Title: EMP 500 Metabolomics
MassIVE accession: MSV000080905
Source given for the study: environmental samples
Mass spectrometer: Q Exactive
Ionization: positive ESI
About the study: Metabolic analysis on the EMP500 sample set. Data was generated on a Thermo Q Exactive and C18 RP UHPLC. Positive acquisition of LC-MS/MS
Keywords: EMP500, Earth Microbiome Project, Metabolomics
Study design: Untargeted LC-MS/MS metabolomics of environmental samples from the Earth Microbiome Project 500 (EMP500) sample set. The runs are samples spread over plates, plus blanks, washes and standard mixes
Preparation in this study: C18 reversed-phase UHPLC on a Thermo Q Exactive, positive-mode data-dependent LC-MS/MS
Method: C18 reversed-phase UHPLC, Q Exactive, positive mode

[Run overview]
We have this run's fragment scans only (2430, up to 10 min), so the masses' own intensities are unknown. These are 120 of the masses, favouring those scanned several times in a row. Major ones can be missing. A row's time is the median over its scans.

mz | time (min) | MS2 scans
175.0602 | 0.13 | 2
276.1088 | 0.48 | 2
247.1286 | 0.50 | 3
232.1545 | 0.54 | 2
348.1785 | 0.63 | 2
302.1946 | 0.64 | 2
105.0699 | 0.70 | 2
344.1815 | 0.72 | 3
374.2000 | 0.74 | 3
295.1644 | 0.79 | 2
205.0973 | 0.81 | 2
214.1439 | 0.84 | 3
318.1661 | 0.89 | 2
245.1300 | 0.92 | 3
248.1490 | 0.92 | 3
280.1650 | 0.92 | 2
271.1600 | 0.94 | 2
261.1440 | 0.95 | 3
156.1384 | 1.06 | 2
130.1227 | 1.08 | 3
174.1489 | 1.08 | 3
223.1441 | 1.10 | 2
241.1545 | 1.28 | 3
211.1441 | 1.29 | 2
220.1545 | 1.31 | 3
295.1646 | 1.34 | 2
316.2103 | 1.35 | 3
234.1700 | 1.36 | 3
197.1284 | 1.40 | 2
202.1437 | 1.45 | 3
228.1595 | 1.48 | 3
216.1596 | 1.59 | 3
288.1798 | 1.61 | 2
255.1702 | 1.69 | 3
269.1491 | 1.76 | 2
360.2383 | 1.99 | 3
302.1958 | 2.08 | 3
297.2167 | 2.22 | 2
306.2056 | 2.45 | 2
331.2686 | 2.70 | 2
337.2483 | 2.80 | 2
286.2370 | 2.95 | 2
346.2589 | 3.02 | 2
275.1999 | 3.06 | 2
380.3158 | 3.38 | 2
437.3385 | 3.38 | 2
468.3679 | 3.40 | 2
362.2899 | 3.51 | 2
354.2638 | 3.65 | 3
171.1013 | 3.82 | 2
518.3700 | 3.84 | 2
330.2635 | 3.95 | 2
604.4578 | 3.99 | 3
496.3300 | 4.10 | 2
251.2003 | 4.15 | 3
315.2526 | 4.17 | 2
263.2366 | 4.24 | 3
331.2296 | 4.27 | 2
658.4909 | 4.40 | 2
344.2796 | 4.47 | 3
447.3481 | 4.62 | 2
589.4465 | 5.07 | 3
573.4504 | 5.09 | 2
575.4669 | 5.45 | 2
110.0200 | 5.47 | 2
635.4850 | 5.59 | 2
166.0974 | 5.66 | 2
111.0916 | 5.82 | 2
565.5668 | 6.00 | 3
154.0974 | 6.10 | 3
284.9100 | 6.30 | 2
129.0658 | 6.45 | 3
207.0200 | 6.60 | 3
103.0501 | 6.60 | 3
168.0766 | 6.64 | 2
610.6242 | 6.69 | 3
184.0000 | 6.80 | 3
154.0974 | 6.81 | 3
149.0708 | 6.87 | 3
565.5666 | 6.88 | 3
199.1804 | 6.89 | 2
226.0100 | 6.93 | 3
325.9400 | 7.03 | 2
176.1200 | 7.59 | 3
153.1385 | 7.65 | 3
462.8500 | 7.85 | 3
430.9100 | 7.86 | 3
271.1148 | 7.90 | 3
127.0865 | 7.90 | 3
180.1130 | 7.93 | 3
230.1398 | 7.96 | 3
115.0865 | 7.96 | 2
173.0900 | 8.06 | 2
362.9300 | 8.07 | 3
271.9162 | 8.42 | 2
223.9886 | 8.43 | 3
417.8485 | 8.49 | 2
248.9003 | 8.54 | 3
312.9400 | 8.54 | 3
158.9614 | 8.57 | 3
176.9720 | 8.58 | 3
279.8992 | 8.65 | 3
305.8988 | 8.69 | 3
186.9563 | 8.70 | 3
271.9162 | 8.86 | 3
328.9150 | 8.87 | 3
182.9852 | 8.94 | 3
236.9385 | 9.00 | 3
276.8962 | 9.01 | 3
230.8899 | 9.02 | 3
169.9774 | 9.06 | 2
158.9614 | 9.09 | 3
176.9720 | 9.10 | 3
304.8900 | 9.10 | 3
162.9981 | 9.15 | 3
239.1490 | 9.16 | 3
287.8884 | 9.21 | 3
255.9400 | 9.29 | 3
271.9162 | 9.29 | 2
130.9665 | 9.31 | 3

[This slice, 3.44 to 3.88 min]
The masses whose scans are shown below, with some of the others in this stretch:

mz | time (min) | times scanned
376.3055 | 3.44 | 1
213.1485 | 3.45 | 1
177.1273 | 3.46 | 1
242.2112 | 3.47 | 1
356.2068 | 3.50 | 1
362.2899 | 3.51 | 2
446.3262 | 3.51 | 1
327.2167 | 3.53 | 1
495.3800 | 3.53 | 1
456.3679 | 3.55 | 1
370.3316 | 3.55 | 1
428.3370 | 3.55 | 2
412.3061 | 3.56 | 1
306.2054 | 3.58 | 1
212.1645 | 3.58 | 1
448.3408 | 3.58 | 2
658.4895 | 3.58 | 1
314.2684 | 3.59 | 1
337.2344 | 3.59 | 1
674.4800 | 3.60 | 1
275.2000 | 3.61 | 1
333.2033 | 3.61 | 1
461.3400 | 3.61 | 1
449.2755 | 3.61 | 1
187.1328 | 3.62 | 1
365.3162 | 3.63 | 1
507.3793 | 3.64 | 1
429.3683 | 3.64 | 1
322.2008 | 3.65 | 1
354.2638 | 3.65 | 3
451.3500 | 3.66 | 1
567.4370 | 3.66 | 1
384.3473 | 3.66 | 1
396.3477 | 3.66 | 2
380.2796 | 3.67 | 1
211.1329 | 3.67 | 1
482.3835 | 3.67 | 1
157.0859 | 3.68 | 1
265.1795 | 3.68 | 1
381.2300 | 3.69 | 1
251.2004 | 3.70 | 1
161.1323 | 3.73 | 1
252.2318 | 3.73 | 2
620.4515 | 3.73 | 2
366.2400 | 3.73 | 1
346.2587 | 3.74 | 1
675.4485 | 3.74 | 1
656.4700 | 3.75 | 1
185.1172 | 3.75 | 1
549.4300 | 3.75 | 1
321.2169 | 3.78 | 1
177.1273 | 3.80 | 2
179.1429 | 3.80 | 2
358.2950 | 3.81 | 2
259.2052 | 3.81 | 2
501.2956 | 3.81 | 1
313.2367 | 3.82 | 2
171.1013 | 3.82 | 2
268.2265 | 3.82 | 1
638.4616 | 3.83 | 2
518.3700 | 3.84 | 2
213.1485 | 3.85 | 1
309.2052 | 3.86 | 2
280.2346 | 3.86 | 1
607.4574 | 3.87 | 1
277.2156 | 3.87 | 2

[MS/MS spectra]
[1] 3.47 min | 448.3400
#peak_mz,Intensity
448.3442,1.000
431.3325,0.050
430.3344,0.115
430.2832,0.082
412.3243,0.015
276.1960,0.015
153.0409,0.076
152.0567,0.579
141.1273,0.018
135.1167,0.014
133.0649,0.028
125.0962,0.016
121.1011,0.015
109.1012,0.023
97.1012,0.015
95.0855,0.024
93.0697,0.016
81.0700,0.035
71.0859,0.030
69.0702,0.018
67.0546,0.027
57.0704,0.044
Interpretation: Fragments with one fitting formula: 81.0700 C6H9+, 71.0859 C5H11+, 57.0704 C4H9+. No formula scored well. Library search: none.

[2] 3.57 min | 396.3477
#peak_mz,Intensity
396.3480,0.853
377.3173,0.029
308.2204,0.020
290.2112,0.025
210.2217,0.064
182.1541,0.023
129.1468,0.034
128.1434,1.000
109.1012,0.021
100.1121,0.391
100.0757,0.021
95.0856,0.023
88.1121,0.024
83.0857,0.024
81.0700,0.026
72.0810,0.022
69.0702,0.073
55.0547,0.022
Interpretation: Ion formula C24H46NO3+; adduct and structure open.
Assigned peaks: 396.3480 C24H46NO3+ precursor; 210.2217 C14H28N+; 128.1434 C8H18N+; 100.1121 C6H14N+; 69.0702 C5H9+

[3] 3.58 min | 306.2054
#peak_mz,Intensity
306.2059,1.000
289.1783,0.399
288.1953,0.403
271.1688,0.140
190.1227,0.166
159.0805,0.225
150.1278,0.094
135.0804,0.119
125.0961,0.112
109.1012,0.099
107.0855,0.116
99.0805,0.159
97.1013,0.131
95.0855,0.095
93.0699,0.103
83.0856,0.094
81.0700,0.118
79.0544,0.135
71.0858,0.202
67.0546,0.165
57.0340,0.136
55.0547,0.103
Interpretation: Ion formula C18H28NO3+; adduct and structure open.
Assigned peaks: 306.2059 C18H28NO3+ precursor; 289.1783 C18H25O3+ (NH3 lost); 288.1953 C18H26NO2+ (H2O lost); 271.1688 C18H23O2+ (H2O + NH3 lost); 190.1227 C12H16NO+; 159.0805 C11H11O+; 150.1278 C10H16N+; 135.0804 C9H11O+; 125.0961 C8H13O+; 109.1012 C8H13+; 107.0855 C8H11+; 99.0805 C6H11O+; 97.1013 C7H13+; 95.0855 C7H11+; 93.0699 C7H9+; 83.0856 C6H11+; 81.0700 C6H9+; 79.0544 C6H7+; 71.0858 C5H11+; 67.0546 C5H7+; 57.0340 C3H5O+; 55.0547 C4H7+

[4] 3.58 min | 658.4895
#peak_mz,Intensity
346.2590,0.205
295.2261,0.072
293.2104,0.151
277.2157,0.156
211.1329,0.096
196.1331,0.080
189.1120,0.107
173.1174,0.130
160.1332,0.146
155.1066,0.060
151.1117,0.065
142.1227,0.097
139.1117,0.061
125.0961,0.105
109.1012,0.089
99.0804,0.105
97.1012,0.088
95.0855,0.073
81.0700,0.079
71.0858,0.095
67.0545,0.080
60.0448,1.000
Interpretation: Fragments with one fitting formula: 109.1012 C8H13+, 97.1012 C7H13+, 95.0855 C7H11+, 81.0700 C6H9+, 71.0858 C5H11+, 67.0545 C5H7+, 60.0448 C2H6NO+. Ranked ion formulas (unconfirmed): C36H68NO9+ 0.37. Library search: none.

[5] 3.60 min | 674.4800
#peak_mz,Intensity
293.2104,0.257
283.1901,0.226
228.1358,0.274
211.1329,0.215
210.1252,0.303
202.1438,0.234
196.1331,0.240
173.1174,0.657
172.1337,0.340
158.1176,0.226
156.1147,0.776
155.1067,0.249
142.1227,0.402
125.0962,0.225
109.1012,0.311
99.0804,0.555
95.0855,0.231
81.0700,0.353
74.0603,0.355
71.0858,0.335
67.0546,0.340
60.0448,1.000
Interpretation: Fragments with one fitting formula: 172.1337 C9H18NO2+, 109.1012 C8H13+, 95.0855 C7H11+, 81.0700 C6H9+, 74.0603 C3H8NO+, 71.0858 C5H11+, 67.0546 C5H7+, 60.0448 C2H6NO+. Ranked ion formulas (unconfirmed): C36H68NO10+ 0.16. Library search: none.

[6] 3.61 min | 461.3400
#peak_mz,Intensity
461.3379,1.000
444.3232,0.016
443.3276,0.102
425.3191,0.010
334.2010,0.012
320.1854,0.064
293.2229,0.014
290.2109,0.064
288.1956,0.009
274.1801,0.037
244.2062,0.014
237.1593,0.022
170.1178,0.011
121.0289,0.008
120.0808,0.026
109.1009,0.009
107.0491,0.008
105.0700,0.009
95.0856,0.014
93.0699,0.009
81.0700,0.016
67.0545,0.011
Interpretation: Fragments with one fitting formula: 170.1178 C9H16NO2+, 120.0808 C8H10N+, 109.1009 C8H13+, 105.0700 C8H9+, 95.0856 C7H11+, 93.0699 C7H9+, 81.0700 C6H9+, 67.0545 C5H7+. Often a marker: 120.0808 (phenylalanine immonium); isomers are possible. No formula scored well. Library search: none.

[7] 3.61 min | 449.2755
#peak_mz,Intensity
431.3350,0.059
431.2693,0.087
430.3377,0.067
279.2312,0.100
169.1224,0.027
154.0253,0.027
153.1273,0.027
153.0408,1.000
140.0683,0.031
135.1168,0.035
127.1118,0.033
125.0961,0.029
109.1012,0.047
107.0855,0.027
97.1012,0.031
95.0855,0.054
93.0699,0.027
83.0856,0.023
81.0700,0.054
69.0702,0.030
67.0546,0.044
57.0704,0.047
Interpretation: Fragments with one fitting formula: 95.0855 C7H11+, 81.0700 C6H9+. No formula scored well. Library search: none.

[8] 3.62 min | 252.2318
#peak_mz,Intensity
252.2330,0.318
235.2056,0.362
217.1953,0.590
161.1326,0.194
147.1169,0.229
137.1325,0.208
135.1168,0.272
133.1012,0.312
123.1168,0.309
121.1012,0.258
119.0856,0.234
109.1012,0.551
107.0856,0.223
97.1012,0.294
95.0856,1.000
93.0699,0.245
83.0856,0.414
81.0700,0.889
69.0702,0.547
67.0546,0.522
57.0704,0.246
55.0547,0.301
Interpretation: Tentatively the lipid FA 16:2 amide (C16H29NO, [M+H]+).
Assigned peaks: 252.2330 C16H30NO+ precursor; 235.2056 C16H27O+ (NH3 lost); 217.1953 C16H25+ (H2O + NH3 lost); 137.1325 C10H17+; 135.1168 C10H15+; 133.1012 C10H13+; 123.1168 C9H15+; 119.0856 C9H11+; 109.1012 C8H13+; 107.0856 C8H11+; 97.1012 C7H13+; 95.0856 C7H11+; 93.0699 C7H9+; 83.0856 C6H11+; 81.0700 C6H9+; 69.0702 C5H9+; 67.0546 C5H7+; 57.0704 C4H9+; 55.0547 C4H7+

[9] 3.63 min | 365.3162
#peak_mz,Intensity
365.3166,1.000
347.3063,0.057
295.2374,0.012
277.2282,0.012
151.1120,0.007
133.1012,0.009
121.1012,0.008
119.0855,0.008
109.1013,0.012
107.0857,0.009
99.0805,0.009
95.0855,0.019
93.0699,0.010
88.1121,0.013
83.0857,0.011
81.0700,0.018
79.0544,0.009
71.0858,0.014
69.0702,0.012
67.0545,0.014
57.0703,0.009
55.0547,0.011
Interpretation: Best ion formula, uncertain: C22H41N2O2+. This ion alone may not settle the call.
Assigned peaks: 365.3166 C22H41N2O2+ precursor; 347.3063 C22H39N2O+ (H2O lost); 295.2374 C17H31N2O2+ (C5H10 lost); 277.2282 C17H29N2O+ (C5H12O lost); 151.1120 C10H15O+; 133.1012 C10H13+; 119.0855 C9H11+; 109.1013 C8H13+; 107.0857 C8H11+; 99.0805 C6H11O+; 95.0855 C7H11+; 93.0699 C7H9+; 88.1121 C5H14N+; 83.0857 C6H11+; 81.0700 C6H9+; 79.0544 C6H7+; 71.0858 C5H11+; 69.0702 C5H9+; 67.0545 C5H7+; 57.0703 C4H9+; 55.0547 C4H7+

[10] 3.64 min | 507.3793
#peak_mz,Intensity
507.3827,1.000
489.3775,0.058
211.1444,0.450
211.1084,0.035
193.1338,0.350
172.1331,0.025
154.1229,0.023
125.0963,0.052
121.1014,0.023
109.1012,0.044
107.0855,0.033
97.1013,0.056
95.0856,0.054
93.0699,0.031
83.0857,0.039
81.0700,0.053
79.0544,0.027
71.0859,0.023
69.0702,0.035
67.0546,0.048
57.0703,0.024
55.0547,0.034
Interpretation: Fragments with one fitting formula: 154.1229 C9H16NO+, 125.0963 C8H13O+, 109.1012 C8H13+, 107.0855 C8H11+, 97.1013 C7H13+, 95.0856 C7H11+, 93.0699 C7H9+, 83.0857 C6H11+, 81.0700 C6H9+, 79.0544 C6H7+, 71.0859 C5H11+, 69.0702 C5H9+, 67.0546 C5H7+, 57.0703 C4H9+, 55.0547 C4H7+. Ranked ion formulas (unconfirmed): C29H51N2O5+ 0.44. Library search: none.

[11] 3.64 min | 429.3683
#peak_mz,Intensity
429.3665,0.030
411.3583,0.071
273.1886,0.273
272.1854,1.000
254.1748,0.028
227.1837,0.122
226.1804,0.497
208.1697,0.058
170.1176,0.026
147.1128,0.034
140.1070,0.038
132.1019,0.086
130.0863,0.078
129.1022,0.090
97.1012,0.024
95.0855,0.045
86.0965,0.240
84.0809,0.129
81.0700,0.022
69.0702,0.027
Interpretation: Best ion formula, uncertain: C24H49N2O4+.
Assigned peaks: 429.3665 C24H49N2O4+ precursor; 411.3583 C24H47N2O3+ (H2O lost); 272.1854 C14H26NO4+; 226.1804 C13H24NO2+; 208.1697 C13H22NO+; 132.1019 C6H14NO2+; 130.0863 C6H12NO2+; 129.1022 C6H13N2O+; 95.0855 C7H11+; 86.0965 C5H12N+; 84.0809 C5H10N+

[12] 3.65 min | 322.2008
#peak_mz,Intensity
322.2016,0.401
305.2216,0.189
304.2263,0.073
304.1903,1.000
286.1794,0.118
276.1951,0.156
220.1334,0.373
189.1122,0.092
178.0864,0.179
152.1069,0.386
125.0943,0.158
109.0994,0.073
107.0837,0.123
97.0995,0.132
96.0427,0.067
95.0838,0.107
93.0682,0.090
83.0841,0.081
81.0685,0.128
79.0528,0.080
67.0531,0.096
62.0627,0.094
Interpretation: Likely formula C18H27NO4 ([M+H]+, ion C18H28NO4+).
Possible structures for C18H27NO4 [M+H]+ (probability): CC12CCC3C(CCC(=O)C3(C)CCC(=O)O)C1CCC(=O)N2 0.13; 7-[5-[(E)-3-oxooct-1-enyl]-1,3-oxazol-4-yl]heptanoic acid, CCCCCC(=O)C=Cc1ocnc1CCCCCCC(=O)O 0.04; other 0.83
Assigned peaks: 322.2016 C18H28NO4+ precursor; 304.1903 C18H26NO3+ (H2O lost); 286.1794 C18H24NO2+ (2 H2O lost); 276.1951 C17H26NO2+ (CH2O2 lost); 220.1334 C13H18NO2+; 189.1122 C9H17O4+; 178.0864 C10H12NO2+; 152.1069 C9H14NO+

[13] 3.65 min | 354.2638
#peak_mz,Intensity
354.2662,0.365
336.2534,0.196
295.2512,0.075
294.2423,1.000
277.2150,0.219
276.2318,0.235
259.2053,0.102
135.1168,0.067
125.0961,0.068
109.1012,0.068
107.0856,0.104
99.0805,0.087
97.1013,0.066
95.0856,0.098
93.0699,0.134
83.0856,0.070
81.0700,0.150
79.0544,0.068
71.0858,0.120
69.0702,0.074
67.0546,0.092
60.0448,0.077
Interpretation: Ion formula C20H36NO4+; adduct and structure open.
Assigned peaks: 354.2662 C20H36NO4+ precursor; 336.2534 C20H34NO3+ (H2O lost); 294.2423 C18H32NO2+ (C2H4O2 lost); 277.2150 C18H29O2+ (C2H7NO2 lost); 276.2318 C18H30NO+ (C2H6O3 lost); 259.2053 C18H27O+; 135.1168 C10H15+; 125.0961 C8H13O+; 109.1012 C8H13+; 107.0856 C8H11+; 99.0805 C6H11O+; 97.1013 C7H13+; 95.0856 C7H11+; 93.0699 C7H9+; 83.0856 C6H11+; 81.0700 C6H9+; 79.0544 C6H7+; 71.0858 C5H11+; 69.0702 C5H9+; 67.0546 C5H7+; 60.0448 C2H6NO+

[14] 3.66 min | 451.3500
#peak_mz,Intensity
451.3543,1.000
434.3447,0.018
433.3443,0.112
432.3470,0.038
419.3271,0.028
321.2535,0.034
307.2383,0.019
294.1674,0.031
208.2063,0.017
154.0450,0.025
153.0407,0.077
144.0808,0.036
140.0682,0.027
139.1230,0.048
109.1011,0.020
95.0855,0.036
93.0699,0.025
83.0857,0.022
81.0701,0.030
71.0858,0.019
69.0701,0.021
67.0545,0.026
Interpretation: Best ion formula, uncertain: C26H47N2O4+. This scan alone may not settle the call.
Assigned peaks: 451.3543 C26H47N2O4+ precursor; 433.3443 C26H45N2O3+ (H2O lost); 419.3271 C25H43N2O3+ (CH4O lost); 321.2535 C19H33N2O2+; 307.2383 C18H31N2O2+; 208.2063 C14H26N+; 144.0808 C10H10N+; 139.1230 C8H15N2+; 109.1011 C8H13+; 95.0855 C7H11+; 93.0699 C7H9+; 83.0857 C6H11+; 81.0701 C6H9+; 71.0858 C5H11+; 69.0701 C5H9+; 67.0545 C5H7+

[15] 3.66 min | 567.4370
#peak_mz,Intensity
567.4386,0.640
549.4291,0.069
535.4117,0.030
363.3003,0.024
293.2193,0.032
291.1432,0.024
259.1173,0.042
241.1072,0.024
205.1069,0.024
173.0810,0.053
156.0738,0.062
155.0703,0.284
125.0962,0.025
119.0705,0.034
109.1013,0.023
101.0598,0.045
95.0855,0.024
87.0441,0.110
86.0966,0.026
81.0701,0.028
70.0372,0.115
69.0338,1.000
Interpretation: Formula only (level 4): C32H58N2O6, [M+H]+.
Assigned peaks: 567.4386 C32H59N2O6+ precursor; 549.4291 C32H57N2O5+ (H2O lost); 259.1173 C12H19O6+; 173.0810 C8H13O4+; 155.0703 C8H11O3+; 101.0598 C5H9O2+; 87.0441 C4H7O2+; 69.0338 C4H5O+

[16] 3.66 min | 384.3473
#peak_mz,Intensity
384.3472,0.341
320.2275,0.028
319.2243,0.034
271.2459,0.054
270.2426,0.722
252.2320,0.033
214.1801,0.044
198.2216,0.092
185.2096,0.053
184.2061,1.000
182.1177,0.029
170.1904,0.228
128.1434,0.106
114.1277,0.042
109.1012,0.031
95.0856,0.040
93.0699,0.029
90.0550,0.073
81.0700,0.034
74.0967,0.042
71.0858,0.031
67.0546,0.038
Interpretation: Best ion formula, uncertain: C23H46NO3+.
Assigned peaks: 384.3472 C23H46NO3+ precursor; 270.2426 C16H32NO2+; 214.1801 C12H24NO2+; 198.2216 C13H28N+; 184.2061 C12H26N+; 170.1904 C11H24N+; 128.1434 C8H18N+; 114.1277 C7H16N+; 90.0550 C3H8NO2+; 74.0967 C4H12N+

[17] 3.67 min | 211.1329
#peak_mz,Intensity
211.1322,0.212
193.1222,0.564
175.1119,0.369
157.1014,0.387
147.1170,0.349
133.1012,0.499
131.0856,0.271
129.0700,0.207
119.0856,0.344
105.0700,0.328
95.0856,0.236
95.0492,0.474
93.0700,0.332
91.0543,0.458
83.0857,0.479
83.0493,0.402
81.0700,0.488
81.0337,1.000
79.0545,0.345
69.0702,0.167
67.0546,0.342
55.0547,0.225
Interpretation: Ion formula C12H19O3+; adduct and structure open.
Assigned peaks: 211.1322 C12H19O3+ precursor; 193.1222 C12H17O2+ (H2O lost); 175.1119 C12H15O+ (2 H2O lost); 157.1014 C12H13+ (3 H2O lost); 147.1170 C11H15+ (CH2O2 + H2O lost); 133.1012 C10H13+ (C2H6O3 lost); 131.0856 C10H11+; 129.0700 C10H9+; 119.0856 C9H11+ (C3H8O3 lost); 105.0700 C8H9+; 95.0856 C7H11+; 95.0492 C6H7O+; 93.0700 C7H9+; 91.0543 C7H7+; 83.0857 C6H11+; 83.0493 C5H7O+; 81.0700 C6H9+; 81.0337 C5H5O+; 79.0545 C6H7+; 69.0702 C5H9+; 67.0546 C5H7+; 55.0547 C4H7+

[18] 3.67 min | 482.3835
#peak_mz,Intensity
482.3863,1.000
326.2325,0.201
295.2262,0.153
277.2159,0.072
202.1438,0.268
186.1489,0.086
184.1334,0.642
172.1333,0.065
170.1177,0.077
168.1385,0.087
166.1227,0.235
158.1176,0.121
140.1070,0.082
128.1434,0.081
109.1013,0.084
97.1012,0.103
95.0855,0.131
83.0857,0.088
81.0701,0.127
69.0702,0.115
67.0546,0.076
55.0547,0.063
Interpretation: Ranked ion formulas (unconfirmed): C28H52NO5+ 0.89. Under C28H52NO5+: peaks explained: 326.2325 C18H32NO4+, 295.2262 C18H31O3+, 277.2159 C18H29O2+, 202.1438 C10H20NO3+, 186.1489 C10H20NO2+, 184.1334 C10H18NO2+, 172.1333 C9H18NO2+, 170.1177 C9H16NO2+, 168.1385 C10H18NO+, 166.1227 C10H16NO+, 158.1176 C8H16NO2+, 140.1070 C8H14NO+, 128.1434 C8H18N+, 109.1013 C8H13+, 97.1012 C7H13+, 95.0855 C7H11+, 83.0857 C6H11+, 81.0701 C6H9+, 69.0702 C5H9+, 67.0546 C5H7+, 55.0547 C4H7+. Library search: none.

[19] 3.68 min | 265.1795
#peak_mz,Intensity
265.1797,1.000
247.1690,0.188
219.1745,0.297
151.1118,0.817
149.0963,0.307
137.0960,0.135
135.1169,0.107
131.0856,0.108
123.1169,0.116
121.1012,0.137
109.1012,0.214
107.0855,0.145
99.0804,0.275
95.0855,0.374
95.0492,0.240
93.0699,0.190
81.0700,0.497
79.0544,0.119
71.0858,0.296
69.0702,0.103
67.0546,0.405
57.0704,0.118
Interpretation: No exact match. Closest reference: FA 18:3;O ([M+H]+ 295.2268), shifted by -30.0470 (-C2H6). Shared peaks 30, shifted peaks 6. So [M+H]+ of C16H24O3. Treat the relationship as a lead only.
Assigned peaks: 265.1797 C16H25O3+ precursor; 247.1690 C16H23O2+ (H2O lost); 151.1118 C10H15O+; 149.0963 C10H13O+; 137.0960 C9H13O+; 135.1169 C10H15+; 131.0856 C10H11+; 123.1169 C9H15+; 109.1012 C8H13+; 107.0855 C8H11+; 99.0804 C6H11O+; 95.0855 C7H11+; 95.0492 C6H7O+; 93.0699 C7H9+; 81.0700 C6H9+; 79.0544 C6H7+; 71.0858 C5H11+; 69.0702 C5H9+; 67.0546 C5H7+; 57.0704 C4H9+

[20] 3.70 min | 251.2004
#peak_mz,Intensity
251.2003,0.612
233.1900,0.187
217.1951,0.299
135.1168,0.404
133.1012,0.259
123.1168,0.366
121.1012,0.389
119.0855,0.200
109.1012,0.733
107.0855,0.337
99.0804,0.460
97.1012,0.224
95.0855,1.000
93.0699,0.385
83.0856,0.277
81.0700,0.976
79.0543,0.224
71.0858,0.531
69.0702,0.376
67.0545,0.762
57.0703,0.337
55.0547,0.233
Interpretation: Ion formula C16H27O2+; adduct and structure open.
Assigned peaks: 251.2003 C16H27O2+ precursor; 233.1900 C16H25O+ (H2O lost); 135.1168 C10H15+; 133.1012 C10H13+; 123.1168 C9H15+; 119.0855 C9H11+; 109.1012 C8H13+; 107.0855 C8H11+; 99.0804 C6H11O+; 97.1012 C7H13+; 95.0855 C7H11+; 93.0699 C7H9+; 83.0856 C6H11+; 81.0700 C6H9+; 79.0543 C6H7+; 71.0858 C5H11+; 69.0702 C5H9+; 67.0545 C5H7+; 57.0703 C4H9+; 55.0547 C4H7+

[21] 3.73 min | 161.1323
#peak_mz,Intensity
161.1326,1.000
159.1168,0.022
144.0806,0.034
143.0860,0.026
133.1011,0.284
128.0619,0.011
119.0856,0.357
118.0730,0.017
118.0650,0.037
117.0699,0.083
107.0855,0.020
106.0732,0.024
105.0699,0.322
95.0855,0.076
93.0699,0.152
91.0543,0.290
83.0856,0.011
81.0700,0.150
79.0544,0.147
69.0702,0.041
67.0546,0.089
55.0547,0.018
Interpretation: Ion formula C12H17+; adduct and structure open.
Assigned peaks: 161.1326 C12H17+ precursor; 133.1011 C10H13+ (C2H4 lost); 119.0856 C9H11+ (C3H6 lost); 117.0699 C9H9+ (C3H8 lost); 107.0855 C8H11+ (C4H6 lost); 105.0699 C8H9+ (C4H8 lost); 95.0855 C7H11+ (C5H6 lost); 93.0699 C7H9+ (C5H8 lost); 91.0543 C7H7+ (C5H10 lost); 81.0700 C6H9+ (C6H8 lost); 79.0544 C6H7+ (C6H10 lost); 69.0702 C5H9+ (C7H8 lost); 67.0546 C5H7+ (C7H10 lost); 55.0547 C4H7+

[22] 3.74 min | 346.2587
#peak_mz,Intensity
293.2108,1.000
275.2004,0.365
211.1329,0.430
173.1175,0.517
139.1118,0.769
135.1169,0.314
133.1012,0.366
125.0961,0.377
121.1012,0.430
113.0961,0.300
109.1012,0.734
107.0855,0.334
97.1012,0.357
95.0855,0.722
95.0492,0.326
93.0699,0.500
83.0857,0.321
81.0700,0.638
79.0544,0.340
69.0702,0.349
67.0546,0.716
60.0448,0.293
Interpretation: Ion formula C18H36NO5+; adduct and structure open.
Assigned peaks: 293.2108 C18H29O3+ (2 H2O + NH3 lost); 275.2004 C18H27O2+; 173.1175 C9H17O3+; 139.1118 C9H15O+; 135.1169 C10H15+; 133.1012 C10H13+; 125.0961 C8H13O+; 113.0961 C7H13O+; 109.1012 C8H13+; 107.0855 C8H11+; 97.1012 C7H13+; 95.0855 C7H11+; 95.0492 C6H7O+; 93.0699 C7H9+; 83.0857 C6H11+; 81.0700 C6H9+; 79.0544 C6H7+; 69.0702 C5H9+; 67.0546 C5H7+

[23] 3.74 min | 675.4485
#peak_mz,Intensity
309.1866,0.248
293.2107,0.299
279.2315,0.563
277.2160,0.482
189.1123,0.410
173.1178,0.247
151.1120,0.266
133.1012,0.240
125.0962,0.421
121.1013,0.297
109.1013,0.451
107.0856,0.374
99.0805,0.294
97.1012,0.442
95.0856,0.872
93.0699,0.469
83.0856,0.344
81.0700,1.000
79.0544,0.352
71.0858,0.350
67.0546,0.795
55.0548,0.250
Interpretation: Fragments with one fitting formula: 173.1178 C9H17O3+, 151.1120 C10H15O+, 133.1012 C10H13+, 125.0962 C8H13O+, 109.1013 C8H13+, 107.0856 C8H11+, 97.1012 C7H13+, 95.0856 C7H11+, 93.0699 C7H9+, 83.0856 C6H11+, 81.0700 C6H9+, 79.0544 C6H7+, 71.0858 C5H11+, 67.0546 C5H7+, 55.0548 C4H7+. No formula scored well. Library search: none.

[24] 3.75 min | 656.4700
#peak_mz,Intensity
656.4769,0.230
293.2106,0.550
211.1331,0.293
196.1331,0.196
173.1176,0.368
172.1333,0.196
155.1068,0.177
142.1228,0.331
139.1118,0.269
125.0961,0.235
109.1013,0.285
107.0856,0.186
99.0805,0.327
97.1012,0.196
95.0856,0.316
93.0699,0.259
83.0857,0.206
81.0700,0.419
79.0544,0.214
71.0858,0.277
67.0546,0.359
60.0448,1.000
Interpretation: Fragments with one fitting formula: 173.1176 C9H17O3+, 155.1068 C9H15O2+, 142.1228 C8H16NO+, 109.1013 C8H13+, 107.0856 C8H11+, 97.1012 C7H13+, 95.0856 C7H11+, 93.0699 C7H9+, 83.0857 C6H11+, 81.0700 C6H9+, 79.0544 C6H7+, 71.0858 C5H11+, 67.0546 C5H7+, 60.0448 C2H6NO+. Ranked ion formulas (unconfirmed): C36H66NO9+ 0.24. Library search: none.

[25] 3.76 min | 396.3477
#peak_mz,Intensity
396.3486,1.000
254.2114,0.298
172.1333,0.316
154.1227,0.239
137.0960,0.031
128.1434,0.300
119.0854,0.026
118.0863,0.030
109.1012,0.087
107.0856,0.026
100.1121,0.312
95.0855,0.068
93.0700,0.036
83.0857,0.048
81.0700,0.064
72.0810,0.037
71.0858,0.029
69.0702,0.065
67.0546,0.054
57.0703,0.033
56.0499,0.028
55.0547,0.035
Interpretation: Ion formula C24H46NO3+; adduct and structure open.
Assigned peaks: 396.3486 C24H46NO3+ precursor; 254.2114 C15H28NO2+; 172.1333 C9H18NO2+; 154.1227 C9H16NO+; 137.0960 C9H13O+; 128.1434 C8H18N+; 119.0854 C9H11+; 118.0863 C5H12NO2+; 109.1012 C8H13+; 107.0856 C8H11+; 100.1121 C6H14N+; 95.0855 C7H11+; 93.0700 C7H9+; 83.0857 C6H11+; 81.0700 C6H9+; 72.0810 C4H10N+; 71.0858 C5H11+; 69.0702 C5H9+; 67.0546 C5H7+; 57.0703 C4H9+; 56.0499 C3H6N+; 55.0547 C4H7+

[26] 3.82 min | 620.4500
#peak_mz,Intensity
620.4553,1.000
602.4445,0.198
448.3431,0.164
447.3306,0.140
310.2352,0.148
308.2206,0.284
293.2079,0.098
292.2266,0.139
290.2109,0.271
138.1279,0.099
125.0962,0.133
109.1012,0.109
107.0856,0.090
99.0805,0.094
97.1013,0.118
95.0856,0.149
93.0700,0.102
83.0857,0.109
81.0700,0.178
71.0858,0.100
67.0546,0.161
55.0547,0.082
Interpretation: Ranked ion formulas (unconfirmed): C36H62NO7+ 0.60. Under C36H62NO7+: assigned ions: 602.4445 C36H60NO6+, 448.3431 C27H46NO4+, 447.3306 C24H47O7+, 308.2206 C18H30NO3+, 292.2266 C18H30NO2+, 290.2109 C18H28NO2+, 138.1279 C9H16N+, 125.0962 C8H13O+, 109.1012 C8H13+, 107.0856 C8H11+, 99.0805 C6H11O+, 97.1013 C7H13+, 95.0856 C7H11+, 93.0700 C7H9+, 83.0857 C6H11+, 81.0700 C6H9+, 71.0858 C5H11+, 67.0546 C5H7+, 55.0547 C4H7+. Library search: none.

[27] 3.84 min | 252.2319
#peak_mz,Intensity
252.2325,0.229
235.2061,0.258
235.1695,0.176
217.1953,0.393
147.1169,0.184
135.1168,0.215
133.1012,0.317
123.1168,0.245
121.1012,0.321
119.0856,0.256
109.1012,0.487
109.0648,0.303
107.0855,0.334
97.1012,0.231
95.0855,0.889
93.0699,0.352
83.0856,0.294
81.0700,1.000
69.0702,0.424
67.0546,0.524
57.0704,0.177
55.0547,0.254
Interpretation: Ion formula C16H30NO+; adduct and structure open. Likely class: Fatty Acyls.
Assigned peaks: 252.2325 C16H30NO+ precursor; 235.2061 C16H27O+ (NH3 lost); 217.1953 C16H25+ (H2O + NH3 lost); 135.1168 C10H15+; 133.1012 C10H13+; 123.1168 C9H15+; 119.0856 C9H11+; 109.1012 C8H13+; 109.0648 C7H9O+; 107.0855 C8H11+; 97.1012 C7H13+; 95.0855 C7H11+; 93.0699 C7H9+; 83.0856 C6H11+; 81.0700 C6H9+; 69.0702 C5H9+; 67.0546 C5H7+; 57.0704 C4H9+; 55.0547 C4H7+

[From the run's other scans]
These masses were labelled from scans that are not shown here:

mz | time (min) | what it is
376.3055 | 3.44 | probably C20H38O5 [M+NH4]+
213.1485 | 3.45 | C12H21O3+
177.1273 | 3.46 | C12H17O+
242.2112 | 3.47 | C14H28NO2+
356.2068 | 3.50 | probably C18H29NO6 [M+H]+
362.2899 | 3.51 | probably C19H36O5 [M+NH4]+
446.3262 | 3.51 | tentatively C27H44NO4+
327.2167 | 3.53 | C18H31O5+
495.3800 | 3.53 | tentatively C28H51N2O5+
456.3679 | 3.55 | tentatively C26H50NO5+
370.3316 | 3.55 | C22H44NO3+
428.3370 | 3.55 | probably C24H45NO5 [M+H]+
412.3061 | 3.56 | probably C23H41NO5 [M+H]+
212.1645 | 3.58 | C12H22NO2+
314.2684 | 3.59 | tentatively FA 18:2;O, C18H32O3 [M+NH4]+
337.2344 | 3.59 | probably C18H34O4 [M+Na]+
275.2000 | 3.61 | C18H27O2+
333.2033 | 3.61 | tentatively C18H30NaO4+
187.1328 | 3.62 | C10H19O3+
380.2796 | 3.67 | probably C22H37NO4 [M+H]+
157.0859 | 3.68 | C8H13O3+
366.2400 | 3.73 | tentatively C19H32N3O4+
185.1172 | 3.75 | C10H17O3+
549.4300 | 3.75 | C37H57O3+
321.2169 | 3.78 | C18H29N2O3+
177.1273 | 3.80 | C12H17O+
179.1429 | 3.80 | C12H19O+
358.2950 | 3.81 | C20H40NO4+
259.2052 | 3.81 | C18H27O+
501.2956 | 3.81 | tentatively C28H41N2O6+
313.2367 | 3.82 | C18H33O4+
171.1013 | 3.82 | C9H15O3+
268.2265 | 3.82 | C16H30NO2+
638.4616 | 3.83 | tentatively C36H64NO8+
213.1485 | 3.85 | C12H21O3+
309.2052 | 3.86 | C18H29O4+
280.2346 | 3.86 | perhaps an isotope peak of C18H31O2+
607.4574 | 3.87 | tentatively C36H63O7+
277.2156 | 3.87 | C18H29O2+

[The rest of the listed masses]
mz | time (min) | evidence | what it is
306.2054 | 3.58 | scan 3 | C18H28NO3+
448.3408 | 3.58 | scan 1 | unassigned
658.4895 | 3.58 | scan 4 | unassigned
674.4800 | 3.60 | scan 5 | unassigned
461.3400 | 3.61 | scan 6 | unassigned
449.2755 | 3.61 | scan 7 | unassigned
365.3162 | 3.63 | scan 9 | tentatively C22H41N2O2+
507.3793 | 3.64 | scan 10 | unassigned
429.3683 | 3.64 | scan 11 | tentatively C24H49N2O4+
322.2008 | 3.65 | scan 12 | probably C18H27NO4 [M+H]+
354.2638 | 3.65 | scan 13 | C20H36NO4+
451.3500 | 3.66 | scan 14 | tentatively C26H47N2O4+
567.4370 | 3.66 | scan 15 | probably C32H58N2O6 [M+H]+
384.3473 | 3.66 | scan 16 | tentatively C23H46NO3+
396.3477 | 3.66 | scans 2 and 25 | C24H46NO3+
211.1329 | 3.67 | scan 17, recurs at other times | C12H19O3+ (perhaps background, or a peak's tail)
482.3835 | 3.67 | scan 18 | unassigned
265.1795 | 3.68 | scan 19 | probably C16H24O3 [M+H]+
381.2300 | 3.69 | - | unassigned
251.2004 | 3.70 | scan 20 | C16H27O2+
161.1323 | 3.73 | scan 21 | C12H17+
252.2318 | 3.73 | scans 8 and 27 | tentatively FA 16:2 amide, C16H29NO [M+H]+
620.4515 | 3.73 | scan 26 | unassigned
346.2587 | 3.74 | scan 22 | C18H36NO5+
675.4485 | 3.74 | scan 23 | unassigned
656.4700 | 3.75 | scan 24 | unassigned
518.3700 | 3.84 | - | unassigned